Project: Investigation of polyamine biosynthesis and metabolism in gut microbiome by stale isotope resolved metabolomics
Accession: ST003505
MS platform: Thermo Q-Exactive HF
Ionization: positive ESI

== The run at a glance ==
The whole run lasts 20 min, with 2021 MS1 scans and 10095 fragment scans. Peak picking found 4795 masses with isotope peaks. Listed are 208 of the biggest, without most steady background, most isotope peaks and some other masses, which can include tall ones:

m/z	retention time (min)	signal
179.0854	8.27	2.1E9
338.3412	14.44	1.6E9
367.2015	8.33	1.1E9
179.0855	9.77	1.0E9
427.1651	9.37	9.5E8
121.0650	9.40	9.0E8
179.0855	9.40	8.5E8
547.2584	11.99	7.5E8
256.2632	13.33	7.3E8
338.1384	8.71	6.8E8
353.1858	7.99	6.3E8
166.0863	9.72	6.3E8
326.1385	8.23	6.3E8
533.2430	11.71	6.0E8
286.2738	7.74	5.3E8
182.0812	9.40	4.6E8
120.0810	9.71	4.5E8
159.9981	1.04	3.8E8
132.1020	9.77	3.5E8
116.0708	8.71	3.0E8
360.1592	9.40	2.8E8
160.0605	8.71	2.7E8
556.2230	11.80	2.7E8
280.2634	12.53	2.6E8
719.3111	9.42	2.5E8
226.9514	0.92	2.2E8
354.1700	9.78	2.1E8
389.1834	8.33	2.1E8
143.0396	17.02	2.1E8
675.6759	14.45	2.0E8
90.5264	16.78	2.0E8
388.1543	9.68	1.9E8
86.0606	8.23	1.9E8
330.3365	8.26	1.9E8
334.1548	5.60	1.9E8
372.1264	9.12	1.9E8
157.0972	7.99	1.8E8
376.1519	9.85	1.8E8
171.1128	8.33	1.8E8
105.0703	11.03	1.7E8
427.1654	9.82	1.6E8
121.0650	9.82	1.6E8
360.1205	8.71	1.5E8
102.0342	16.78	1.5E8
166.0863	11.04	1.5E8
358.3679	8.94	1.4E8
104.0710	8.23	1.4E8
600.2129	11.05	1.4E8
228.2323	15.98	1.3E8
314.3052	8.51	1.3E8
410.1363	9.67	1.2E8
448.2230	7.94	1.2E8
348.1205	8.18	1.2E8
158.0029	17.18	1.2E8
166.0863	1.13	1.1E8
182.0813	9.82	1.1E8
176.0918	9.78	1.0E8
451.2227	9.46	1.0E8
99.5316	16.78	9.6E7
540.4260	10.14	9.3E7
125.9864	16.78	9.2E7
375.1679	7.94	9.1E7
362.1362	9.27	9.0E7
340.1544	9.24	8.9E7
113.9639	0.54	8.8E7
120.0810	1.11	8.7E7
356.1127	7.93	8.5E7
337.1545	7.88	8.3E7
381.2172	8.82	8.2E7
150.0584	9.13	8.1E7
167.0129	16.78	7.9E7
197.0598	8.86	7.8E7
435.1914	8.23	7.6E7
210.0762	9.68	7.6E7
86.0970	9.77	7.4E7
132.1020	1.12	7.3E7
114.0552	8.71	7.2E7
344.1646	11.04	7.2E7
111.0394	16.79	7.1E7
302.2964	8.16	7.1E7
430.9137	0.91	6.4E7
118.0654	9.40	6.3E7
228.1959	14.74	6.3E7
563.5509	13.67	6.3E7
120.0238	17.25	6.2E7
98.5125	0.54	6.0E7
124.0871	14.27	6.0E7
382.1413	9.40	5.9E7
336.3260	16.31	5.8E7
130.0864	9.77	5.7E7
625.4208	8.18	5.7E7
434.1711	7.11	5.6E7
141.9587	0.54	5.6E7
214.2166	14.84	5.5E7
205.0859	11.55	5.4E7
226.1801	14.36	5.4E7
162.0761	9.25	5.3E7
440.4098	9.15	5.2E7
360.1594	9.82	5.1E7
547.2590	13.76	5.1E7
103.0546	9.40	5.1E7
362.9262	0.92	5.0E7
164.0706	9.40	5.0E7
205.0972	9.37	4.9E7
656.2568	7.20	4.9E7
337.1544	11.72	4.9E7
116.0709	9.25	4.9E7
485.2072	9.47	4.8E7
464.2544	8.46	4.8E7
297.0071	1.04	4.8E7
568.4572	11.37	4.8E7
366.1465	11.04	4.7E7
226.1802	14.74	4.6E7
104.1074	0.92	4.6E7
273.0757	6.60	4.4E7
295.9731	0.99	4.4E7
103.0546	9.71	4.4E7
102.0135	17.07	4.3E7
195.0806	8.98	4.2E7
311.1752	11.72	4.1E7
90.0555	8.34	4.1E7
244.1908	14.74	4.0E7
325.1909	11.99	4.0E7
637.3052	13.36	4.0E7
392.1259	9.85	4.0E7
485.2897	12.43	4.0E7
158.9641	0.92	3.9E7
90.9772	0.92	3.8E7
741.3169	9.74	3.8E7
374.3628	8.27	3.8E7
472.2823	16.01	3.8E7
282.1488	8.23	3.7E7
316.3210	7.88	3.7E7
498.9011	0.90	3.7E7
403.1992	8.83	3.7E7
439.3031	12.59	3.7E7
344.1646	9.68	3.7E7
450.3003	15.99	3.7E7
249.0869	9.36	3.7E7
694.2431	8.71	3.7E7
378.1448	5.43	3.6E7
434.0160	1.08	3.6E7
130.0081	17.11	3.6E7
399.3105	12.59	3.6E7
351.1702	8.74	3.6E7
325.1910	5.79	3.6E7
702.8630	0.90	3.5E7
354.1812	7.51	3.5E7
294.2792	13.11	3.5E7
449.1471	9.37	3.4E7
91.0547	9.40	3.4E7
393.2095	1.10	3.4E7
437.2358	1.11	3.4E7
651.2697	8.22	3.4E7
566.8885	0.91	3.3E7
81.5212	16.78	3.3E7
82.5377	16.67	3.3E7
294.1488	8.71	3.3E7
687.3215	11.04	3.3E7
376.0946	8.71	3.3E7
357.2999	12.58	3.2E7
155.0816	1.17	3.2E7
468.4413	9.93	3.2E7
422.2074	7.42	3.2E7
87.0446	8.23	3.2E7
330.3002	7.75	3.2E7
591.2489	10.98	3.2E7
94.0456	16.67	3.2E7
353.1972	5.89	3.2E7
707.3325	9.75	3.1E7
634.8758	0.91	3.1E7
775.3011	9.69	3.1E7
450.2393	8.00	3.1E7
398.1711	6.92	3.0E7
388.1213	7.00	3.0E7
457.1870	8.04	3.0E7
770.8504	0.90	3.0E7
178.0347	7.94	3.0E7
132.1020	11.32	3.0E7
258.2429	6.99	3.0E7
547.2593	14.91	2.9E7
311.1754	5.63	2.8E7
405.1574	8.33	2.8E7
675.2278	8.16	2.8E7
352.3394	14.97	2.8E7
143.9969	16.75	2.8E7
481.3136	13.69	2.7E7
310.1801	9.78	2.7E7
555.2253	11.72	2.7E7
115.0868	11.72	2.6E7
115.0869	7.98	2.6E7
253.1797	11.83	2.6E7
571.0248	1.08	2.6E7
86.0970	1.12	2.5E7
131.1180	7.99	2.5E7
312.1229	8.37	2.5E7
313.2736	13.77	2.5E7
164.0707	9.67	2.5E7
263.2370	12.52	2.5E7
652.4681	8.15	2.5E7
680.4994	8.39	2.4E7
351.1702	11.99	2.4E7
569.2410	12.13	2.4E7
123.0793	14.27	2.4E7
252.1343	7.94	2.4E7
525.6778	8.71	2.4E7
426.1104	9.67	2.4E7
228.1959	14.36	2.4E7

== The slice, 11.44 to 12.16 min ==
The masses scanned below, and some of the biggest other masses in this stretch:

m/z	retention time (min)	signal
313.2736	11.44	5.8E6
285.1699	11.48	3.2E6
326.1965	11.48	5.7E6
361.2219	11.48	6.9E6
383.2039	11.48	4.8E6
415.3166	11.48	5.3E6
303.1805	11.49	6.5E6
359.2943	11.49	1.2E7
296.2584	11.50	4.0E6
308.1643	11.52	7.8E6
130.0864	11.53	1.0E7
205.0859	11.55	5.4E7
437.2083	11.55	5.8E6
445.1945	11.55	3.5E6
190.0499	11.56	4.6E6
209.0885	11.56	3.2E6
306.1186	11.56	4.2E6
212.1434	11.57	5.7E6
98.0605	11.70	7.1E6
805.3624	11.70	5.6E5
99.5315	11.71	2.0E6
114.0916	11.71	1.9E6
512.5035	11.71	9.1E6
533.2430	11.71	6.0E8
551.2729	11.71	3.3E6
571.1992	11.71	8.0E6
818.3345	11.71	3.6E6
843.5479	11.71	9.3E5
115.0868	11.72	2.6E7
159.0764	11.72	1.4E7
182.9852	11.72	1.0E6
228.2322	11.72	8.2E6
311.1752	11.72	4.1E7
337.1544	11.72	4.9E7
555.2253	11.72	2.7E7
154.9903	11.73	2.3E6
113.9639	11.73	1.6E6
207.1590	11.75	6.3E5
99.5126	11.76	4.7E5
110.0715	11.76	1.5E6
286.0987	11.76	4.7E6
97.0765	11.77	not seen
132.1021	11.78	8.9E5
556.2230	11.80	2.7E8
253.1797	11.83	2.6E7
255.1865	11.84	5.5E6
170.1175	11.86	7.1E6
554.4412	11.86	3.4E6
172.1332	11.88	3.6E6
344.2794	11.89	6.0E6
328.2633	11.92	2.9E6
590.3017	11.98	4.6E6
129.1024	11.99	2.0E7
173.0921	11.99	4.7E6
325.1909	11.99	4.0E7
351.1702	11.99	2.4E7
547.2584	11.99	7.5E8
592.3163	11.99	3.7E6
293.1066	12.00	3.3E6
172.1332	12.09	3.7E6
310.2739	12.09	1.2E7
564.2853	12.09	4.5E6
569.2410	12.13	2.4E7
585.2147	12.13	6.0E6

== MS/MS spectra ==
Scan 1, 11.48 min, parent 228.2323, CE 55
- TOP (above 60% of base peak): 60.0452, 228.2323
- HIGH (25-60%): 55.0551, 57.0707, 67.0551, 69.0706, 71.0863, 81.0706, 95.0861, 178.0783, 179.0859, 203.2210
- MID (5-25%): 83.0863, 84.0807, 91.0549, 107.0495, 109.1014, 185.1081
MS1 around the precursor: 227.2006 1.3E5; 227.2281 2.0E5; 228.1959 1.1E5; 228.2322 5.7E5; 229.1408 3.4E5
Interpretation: The ion is C14H30NO+.
Peaks: 55.0551: C4H7+ | 57.0707: C4H9+ | 60.0452: C2H6NO+ | 67.0551: C5H7+ | 69.0706: C5H9+ | 71.0863: C5H11+ | 81.0706: C6H9+ | 83.0863: C6H11+ | 84.0807: C5H10N+ | 95.0861: C7H11+ | 109.1014: C8H13+ | 228.2323: precursor
Candidates for C14H29NO [M+H]+, with the chance of each: N-dodecylacetamide, CCCCCCCCCCCCNC(C)=O: 12% | none of these: 88%

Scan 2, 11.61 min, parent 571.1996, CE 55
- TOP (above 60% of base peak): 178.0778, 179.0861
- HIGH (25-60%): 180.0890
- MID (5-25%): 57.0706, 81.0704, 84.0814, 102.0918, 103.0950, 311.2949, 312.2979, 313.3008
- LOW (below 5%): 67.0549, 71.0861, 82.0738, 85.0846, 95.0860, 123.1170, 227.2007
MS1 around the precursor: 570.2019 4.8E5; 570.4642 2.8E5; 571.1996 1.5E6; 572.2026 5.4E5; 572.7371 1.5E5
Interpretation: C34H32KN2O4+; most likely C34H32N2O4 as [M+K]+. No structure assigned. This ion alone may not settle the call.
Peaks: 57.0706: C4H9+ | 81.0704: C6H9+ | 84.0814: C5H10N+ | 102.0918: C5H12NO+ | 123.1170: C9H15+ | 178.0778: C14H10+• | 179.0861: C14H11+

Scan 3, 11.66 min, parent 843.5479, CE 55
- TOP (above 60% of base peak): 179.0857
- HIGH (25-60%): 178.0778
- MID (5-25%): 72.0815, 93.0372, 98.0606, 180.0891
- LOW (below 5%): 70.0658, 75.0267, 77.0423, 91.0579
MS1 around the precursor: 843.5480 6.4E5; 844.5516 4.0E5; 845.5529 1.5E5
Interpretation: Fragments with one fitting formula: 98.0606 C5H8NO+, 72.0815 C4H10N+.

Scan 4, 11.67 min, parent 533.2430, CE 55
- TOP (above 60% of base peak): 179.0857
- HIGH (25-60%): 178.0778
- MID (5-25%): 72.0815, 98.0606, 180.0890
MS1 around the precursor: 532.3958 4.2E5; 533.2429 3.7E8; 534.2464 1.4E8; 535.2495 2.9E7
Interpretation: Elutes with scan 2, and the two masses fit one molecule, C34H32N2O4, as [M+K]+ there and [M+H]+ here. That would make the ion C34H33N2O4+.
Peaks: 72.0815: C4H10N+ | 98.0606: C5H8NO+ | 178.0778: C14H10+• | 179.0857: C14H11+

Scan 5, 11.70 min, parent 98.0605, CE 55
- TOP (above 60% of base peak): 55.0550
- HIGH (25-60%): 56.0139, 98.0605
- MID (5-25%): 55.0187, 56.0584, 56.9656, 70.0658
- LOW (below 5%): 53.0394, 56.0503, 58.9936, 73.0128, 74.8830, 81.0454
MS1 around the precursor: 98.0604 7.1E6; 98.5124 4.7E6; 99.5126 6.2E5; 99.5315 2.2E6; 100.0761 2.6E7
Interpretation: The ion is C5H8NO+.
Peaks: 53.0394: C4H5+ loss of CH3NO | 55.0187: C3H3O+ loss of C2H5N | 55.0550: C4H7+ loss of HNCO | 56.0139: C2H2NO+ loss of C3H6 | 70.0658: C4H8N+ loss of CO | 98.0605: precursor

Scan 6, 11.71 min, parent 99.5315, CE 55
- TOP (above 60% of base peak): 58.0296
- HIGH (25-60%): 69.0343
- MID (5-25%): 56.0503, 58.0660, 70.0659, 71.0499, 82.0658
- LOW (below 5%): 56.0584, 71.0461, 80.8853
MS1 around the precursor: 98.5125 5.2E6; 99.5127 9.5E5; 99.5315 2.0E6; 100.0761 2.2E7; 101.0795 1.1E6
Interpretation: Unassigned. The spectrum may be mixed.

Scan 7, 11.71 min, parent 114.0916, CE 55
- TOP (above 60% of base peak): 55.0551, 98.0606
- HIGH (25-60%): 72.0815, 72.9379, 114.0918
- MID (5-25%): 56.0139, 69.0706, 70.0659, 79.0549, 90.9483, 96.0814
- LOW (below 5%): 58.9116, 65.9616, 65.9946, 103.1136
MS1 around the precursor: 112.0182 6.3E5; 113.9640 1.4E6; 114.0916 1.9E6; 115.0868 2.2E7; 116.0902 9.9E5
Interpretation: Ion formula probably C6H12NO+.
Peaks: 55.0551: C4H7+ loss of C2H5NO | 56.0139: C2H2NO+ loss of C4H10 | 69.0706: C5H9+ loss of CH3NO | 70.0659: C4H8N+ loss of C2H4O | 72.0815: C4H10N+ loss of C2H2O | 79.0549: C6H7+ loss of H2O + NH3 | 96.0814: C6H10N+ loss of H2O | 98.0606: C5H8NO+ loss of CH4 | 114.0918: precursor
Candidates, with the chance of each: beta-Homovaline, CC(C)C(N)CC(=O)O as [M+H-H2O]+: 16% | Caprolactam, OC1=NCCCCC1 as [M+H]+: 15% | none of these: 69%

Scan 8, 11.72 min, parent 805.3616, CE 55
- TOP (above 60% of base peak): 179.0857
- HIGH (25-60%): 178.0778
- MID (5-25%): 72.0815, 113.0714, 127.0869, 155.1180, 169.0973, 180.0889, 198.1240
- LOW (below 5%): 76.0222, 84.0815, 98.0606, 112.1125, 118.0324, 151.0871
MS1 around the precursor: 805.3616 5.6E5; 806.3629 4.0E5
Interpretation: Fragments with one fitting formula: 127.0869 C6H11N2O+, 113.0714 C5H9N2O+, 72.0815 C4H10N+.

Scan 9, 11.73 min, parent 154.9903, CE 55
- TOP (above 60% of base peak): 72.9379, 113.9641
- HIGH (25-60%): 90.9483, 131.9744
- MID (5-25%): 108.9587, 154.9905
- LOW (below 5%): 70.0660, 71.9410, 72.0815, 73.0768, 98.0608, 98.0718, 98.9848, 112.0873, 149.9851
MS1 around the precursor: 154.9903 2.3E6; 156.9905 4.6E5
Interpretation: Likely inorganic or metal-containing ion.

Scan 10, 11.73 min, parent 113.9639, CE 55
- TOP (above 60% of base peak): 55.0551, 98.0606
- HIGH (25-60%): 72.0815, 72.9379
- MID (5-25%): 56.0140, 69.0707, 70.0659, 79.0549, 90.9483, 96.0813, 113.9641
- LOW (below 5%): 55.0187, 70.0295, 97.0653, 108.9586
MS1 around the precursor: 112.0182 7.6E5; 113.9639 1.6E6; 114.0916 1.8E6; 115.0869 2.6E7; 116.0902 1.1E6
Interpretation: Unassigned. The spectrum may be mixed.

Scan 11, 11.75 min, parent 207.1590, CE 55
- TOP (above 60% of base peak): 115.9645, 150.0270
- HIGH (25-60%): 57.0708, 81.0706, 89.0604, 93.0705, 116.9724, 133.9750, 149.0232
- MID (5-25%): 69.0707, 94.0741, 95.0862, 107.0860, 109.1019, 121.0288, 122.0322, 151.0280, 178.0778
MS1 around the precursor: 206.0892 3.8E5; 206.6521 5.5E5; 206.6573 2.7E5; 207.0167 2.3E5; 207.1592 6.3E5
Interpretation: Ion formula probably C10H23O4+. This spectrum alone may not be enough to confirm it. Much of the strong signal is not assigned to this ion. The spectrum may be mixed.

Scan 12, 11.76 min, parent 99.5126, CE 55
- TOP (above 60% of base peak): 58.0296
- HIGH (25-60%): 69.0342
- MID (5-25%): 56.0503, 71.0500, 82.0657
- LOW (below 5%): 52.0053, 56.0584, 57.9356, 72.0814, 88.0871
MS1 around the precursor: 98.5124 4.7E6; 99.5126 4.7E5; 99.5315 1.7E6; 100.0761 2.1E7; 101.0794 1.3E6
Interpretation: No annotation. The spectrum may be mixed.

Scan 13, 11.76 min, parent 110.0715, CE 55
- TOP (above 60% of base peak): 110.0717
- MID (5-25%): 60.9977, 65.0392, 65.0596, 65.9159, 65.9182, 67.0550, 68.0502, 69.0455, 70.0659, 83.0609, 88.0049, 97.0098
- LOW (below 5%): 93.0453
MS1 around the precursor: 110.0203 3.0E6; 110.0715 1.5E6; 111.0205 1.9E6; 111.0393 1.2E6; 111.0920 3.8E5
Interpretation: The ion is C5H8N3+.
Peaks: 68.0502: C4H6N+ loss of CH2N2 | 69.0455: C3H5N2+ loss of C2H3N | 70.0659: C4H8N+ loss of CN2 | 83.0609: C4H7N2+ loss of HCN | 93.0453: C5H5N2+ loss of NH3 | 110.0717: precursor

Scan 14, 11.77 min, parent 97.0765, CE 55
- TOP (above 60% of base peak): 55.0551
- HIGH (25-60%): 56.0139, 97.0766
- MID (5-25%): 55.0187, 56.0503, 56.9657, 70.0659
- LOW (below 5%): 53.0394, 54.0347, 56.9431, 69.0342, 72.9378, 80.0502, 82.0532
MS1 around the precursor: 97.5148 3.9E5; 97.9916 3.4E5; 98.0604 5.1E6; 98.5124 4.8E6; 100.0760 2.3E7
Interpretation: The ion is C5H9N2+.
Peaks: 55.0551: C4H7+ loss of CH2N2 | 56.0503: C3H6N+ loss of C2H3N | 70.0659: C4H8N+ loss of HCN | 80.0502: C5H6N+ loss of NH3 | 97.0766: precursor

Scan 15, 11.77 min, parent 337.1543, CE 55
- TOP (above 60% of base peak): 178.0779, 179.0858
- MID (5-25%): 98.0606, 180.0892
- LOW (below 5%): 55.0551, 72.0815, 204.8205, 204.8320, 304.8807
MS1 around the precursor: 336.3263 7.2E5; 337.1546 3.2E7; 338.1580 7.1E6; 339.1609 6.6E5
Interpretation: Ion formula probably C20H21N2O3+.
Peaks: 55.0551: C4H7+ | 98.0606: C5H8NO+ | 178.0779: C14H10+• | 179.0858: C14H11+

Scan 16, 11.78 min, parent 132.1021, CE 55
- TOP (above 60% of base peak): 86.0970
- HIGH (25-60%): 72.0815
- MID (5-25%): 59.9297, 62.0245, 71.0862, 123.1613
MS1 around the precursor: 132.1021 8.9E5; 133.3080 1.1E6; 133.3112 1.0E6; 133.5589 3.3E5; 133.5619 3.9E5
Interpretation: C6H14NO2+; most likely C6H13NO2 as [M+H]+. No structure assigned. Class: Carboxylic acids and derivatives.
Peaks: 62.0245: CH4NO2+ loss of C5H10 | 71.0862: C5H11+ loss of CH3NO2 | 72.0815: C4H10N+ loss of C2H4O2 | 86.0970: C5H12N+ loss of CH2O2

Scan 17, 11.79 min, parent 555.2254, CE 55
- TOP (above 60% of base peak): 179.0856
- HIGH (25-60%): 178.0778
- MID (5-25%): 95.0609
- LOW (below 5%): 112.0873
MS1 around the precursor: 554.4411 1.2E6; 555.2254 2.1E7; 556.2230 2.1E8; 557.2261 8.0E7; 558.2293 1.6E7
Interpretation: Elutes with scan 2, and together they fit one molecule, C34H32N2O4, as [M+K]+ there and [M+Na]+ here. So this ion is probably C34H32N2NaO4+.
Peaks: 95.0609: C5H7N2+ | 178.0778: C14H10+• | 179.0856: C14H11+

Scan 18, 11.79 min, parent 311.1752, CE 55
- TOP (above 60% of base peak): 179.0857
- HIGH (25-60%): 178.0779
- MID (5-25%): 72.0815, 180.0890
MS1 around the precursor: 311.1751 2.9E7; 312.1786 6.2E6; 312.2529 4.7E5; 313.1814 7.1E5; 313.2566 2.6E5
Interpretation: [M+H]+ of C19H22N2O2; a weak lead is NCCCCNC(=O)OCC1c2ccccc2-c2ccccc21 or something close to it. Class: Fluorenes.
Peaks: 72.0815: C4H10N+ | 178.0779: C14H10+• | 179.0857: C14H11+
Candidates for C19H22N2O2 [M+H]+, with the chance of each: NCCCCNC(=O)OCC1c2ccccc2-c2ccccc21: 46% | none of these: 54%

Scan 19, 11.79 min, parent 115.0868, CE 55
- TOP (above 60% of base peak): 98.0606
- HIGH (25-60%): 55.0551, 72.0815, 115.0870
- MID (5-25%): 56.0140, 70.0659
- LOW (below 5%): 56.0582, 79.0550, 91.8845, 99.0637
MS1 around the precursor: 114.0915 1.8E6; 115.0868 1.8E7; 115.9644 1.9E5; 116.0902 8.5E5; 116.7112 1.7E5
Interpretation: C5H11N2O+; most likely C5H10N2O as [M+H]+. No structure assigned.
Peaks: 55.0551: C4H7+ loss of CH4N2O | 56.0140: C2H2NO+ loss of C3H9N | 70.0659: C4H8N+ loss of CH3NO | 72.0815: C4H10N+ loss of HNCO | 98.0606: C5H8NO+ loss of NH3 | 115.0870: precursor
Candidates for C5H10N2O [M+H]+, with the chance of each: pyrrolidine-1-carboxamide, NC(=O)N1CCCC1: 43% | 1,3-diazepan-2-one, O=C1NCCCCN1: 4% | none of these: 53%

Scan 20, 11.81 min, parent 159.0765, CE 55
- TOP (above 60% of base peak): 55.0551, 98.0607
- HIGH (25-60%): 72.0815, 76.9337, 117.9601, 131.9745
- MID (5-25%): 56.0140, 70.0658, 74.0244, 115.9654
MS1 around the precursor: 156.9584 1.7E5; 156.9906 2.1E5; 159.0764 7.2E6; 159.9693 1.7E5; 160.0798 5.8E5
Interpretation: The ion is C6H11N2O3+.
Peaks: 55.0551: C4H7+ | 56.0140: C2H2NO+ | 70.0658: C4H8N+ loss of C2H3NO3 | 72.0815: C4H10N+ loss of C2HNO3 | 74.0244: C2H4NO2+ loss of C4H7NO | 98.0607: C5H8NO+ loss of CH3NO2

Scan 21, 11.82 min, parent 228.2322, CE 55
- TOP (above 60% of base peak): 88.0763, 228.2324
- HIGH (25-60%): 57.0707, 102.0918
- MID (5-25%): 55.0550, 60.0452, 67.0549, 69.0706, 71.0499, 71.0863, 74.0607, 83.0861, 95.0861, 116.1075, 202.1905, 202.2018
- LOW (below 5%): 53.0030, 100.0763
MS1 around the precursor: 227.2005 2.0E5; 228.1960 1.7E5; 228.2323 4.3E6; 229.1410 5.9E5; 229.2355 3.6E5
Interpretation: Tetradecanamide, CCCCCCCCCCCCCC(N)=O or a close isomer (C14H29NO, [M+H]+). Class: Fatty Acyls.
Peaks: 55.0550: C4H7+ | 57.0707: C4H9+ | 60.0452: C2H6NO+ | 67.0549: C5H7+ | 69.0706: C5H9+ | 71.0499: C4H7O+ | 71.0863: C5H11+ | 74.0607: C3H8NO+ | 83.0861: C6H11+ | 88.0763: C4H10NO+ | 95.0861: C7H11+ | 100.0763: C5H10NO+ | 102.0918: C5H12NO+ | 116.1075: C6H14NO+ | 228.2324: precursor

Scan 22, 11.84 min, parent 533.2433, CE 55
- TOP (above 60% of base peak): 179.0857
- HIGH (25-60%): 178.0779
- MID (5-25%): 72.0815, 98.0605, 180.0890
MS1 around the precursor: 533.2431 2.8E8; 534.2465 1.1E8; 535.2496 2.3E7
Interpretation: This mass peaks at the same time as that of scan 2, and the two masses fit one molecule, C34H32N2O4, as [M+K]+ there and [M+H]+ here. That would make the ion C34H33N2O4+.
Peaks: 72.0815: C4H10N+ | 98.0605: C5H8NO+ | 178.0779: C14H10+• | 179.0857: C14H11+

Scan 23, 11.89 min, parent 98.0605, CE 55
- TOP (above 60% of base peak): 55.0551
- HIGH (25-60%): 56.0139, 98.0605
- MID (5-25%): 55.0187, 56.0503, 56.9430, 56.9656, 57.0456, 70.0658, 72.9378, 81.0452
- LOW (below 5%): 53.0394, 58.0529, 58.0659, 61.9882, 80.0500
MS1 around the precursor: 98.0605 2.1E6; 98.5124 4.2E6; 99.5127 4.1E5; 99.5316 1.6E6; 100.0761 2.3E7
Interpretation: Appears at about the same time as scan 19, and the two masses fit one molecule, C5H10N2O, as [M+H]+ there and [M+H-NH3]+ here. The ion is then C5H8NO+.
Peaks: 55.0187: C3H3O+ loss of C2H5N | 55.0551: C4H7+ loss of HNCO | 56.0139: C2H2NO+ loss of C3H6 | 56.0503: C3H6N+ loss of C2H2O | 70.0658: C4H8N+ loss of CO | 98.0605: precursor

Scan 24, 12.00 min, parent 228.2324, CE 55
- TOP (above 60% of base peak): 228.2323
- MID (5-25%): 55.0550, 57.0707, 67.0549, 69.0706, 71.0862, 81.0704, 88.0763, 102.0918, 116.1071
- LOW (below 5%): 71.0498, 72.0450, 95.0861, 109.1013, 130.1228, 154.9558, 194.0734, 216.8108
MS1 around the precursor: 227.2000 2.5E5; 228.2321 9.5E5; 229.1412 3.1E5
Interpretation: C14H30NO+; most likely C14H29NO as [M+H]+. No structure assigned. Class: Fatty Acyls.
Peaks: 55.0550: C4H7+ | 57.0707: C4H9+ | 67.0549: C5H7+ | 69.0706: C5H9+ | 71.0498: C4H7O+ | 71.0862: C5H11+ | 72.0450: C3H6NO+ | 81.0704: C6H9+ | 88.0763: C4H10NO+ | 95.0861: C7H11+ | 102.0918: C5H12NO+ | 109.1013: C8H13+ | 116.1071: C6H14NO+ | 130.1228: C7H16NO+ loss of C7H14 | 228.2323: precursor
Candidates for C14H29NO [M+H]+, with the chance of each: NN-Dimethyllauramide, CCCCCCCCCCCC(=O)N(C)C: 43% | Tetradecanamide, CCCCCCCCCCCCCC(N)=O: 13% | none of these: 44%

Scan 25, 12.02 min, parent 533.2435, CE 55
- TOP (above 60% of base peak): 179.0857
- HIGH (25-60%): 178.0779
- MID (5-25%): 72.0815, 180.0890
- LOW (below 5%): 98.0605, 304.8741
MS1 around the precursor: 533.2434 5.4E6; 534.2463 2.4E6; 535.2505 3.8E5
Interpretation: This mass peaks at the same time as that of scan 2, and together they fit one molecule, C34H32N2O4, as [M+K]+ there and [M+H]+ here. That would make the ion C34H33N2O4+.
Peaks: 72.0815: C4H10N+ | 178.0779: C14H10+• | 179.0857: C14H11+
Candidates for C34H32N2O4 [M+H]+, with the chance of each: O=C(NCCCCNC(=O)OCC1c2ccccc2-c2ccccc21)OCC1c2ccccc2-c2ccccc21 (in silico): 23% | none of these: 77%

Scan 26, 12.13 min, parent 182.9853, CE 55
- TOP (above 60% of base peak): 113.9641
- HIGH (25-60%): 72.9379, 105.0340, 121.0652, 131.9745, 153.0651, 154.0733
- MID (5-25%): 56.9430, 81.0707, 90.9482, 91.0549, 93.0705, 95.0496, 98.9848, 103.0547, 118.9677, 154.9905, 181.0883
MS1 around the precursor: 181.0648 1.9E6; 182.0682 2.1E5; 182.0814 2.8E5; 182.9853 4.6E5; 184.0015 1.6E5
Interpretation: Neutral losses: CO to 154.9905.

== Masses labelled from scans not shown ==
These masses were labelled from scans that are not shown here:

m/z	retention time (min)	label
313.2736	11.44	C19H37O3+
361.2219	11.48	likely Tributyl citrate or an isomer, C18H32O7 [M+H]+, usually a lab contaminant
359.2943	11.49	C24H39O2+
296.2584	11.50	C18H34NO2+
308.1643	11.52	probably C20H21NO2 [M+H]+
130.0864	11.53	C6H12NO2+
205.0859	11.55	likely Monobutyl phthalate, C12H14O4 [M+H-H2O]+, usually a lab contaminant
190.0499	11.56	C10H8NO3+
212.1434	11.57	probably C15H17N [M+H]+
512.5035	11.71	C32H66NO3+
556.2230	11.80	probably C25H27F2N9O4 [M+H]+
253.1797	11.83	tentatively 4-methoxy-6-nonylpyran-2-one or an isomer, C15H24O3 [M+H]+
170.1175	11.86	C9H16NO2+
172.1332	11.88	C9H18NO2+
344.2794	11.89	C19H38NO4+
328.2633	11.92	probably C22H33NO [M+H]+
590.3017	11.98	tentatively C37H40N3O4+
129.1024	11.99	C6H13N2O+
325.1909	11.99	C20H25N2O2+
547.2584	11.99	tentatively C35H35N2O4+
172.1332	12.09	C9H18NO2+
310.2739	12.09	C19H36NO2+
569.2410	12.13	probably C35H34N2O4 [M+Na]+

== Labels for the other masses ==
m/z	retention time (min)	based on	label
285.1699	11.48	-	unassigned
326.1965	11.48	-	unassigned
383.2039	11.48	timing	probably [M+Na]+ of the molecule that gives 361.2219 (likely Tributyl citrate or an isomer), usually a lab contaminant
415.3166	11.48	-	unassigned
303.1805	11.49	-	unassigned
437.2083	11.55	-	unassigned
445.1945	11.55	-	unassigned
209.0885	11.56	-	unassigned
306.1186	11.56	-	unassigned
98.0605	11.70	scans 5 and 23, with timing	C5H8NO+, probably an in-source fragment of the molecule that gives 159.0764 (C6H11N2O3+)
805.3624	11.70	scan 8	unassigned
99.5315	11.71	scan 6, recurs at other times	unassigned (perhaps background, or a peak's tail)
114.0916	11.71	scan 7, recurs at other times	tentatively C6H12NO+ (perhaps background, or a peak's tail)
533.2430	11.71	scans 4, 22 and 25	probably C34H32N2O4 [M+H]+
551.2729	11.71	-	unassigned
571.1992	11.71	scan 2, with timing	probably [M+K]+ of the molecule that gives 533.2430 (C34H32N2O4)
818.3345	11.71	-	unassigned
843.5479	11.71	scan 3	unassigned
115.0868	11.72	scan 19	probably C5H10N2O [M+H]+
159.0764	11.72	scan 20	C6H11N2O3+
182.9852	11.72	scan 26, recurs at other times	unassigned (perhaps background, or a peak's tail)
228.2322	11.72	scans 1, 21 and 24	Tetradecanamide or an isomer, C14H29NO [M+H]+, usually a lab contaminant
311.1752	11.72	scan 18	tentatively NCCCCNC(=O)OCC1c2ccccc2-c2ccccc21 or an isomer, C19H22N2O2 [M+H]+
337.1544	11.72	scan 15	tentatively C20H21N2O3+
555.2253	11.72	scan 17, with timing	probably [M+Na]+ of the molecule that gives 533.2430 (C34H32N2O4)
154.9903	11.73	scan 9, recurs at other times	probably an inorganic or metal-containing ion (perhaps background, or a peak's tail)
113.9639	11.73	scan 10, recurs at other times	unassigned (perhaps background, or a peak's tail)
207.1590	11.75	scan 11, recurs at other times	tentatively C10H23O4+ (the spectrum may be mixed) (perhaps background, or a peak's tail)
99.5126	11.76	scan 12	unassigned
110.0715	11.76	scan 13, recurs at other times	C5H8N3+ (perhaps background, or a peak's tail)
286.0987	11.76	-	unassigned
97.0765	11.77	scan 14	C5H9N2+ (not in the survey scan, so doubtful)
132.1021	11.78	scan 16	probably C6H13NO2 [M+H]+
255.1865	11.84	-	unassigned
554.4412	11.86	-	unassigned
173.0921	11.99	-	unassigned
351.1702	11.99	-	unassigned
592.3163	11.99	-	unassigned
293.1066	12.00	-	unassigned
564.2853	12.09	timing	probably [M+NH4]+ of the molecule that gives 569.2410 (C35H34N2O4)
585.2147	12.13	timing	probably [M+K]+ of the molecule that gives 569.2410 (C35H34N2O4)

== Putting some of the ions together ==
- At 11.48 min, 2 masses probably come from one molecule, likely Tributyl citrate or an isomer (C18H32O7), usually a lab contaminant: 361.2219 [M+H]+ and 383.2039 [M+Na]+.
- At 11.71 min, 3 masses probably come from one molecule, C34H32N2O4: 533.2430 [M+H]+, 555.2253 [M+Na]+ and 571.1992 [M+K]+.
- At 12.13 min, 3 masses probably come from one molecule, C35H34N2O4: 569.2410 [M+Na]+, 564.2853 [M+NH4]+ and 585.2147 [M+K]+.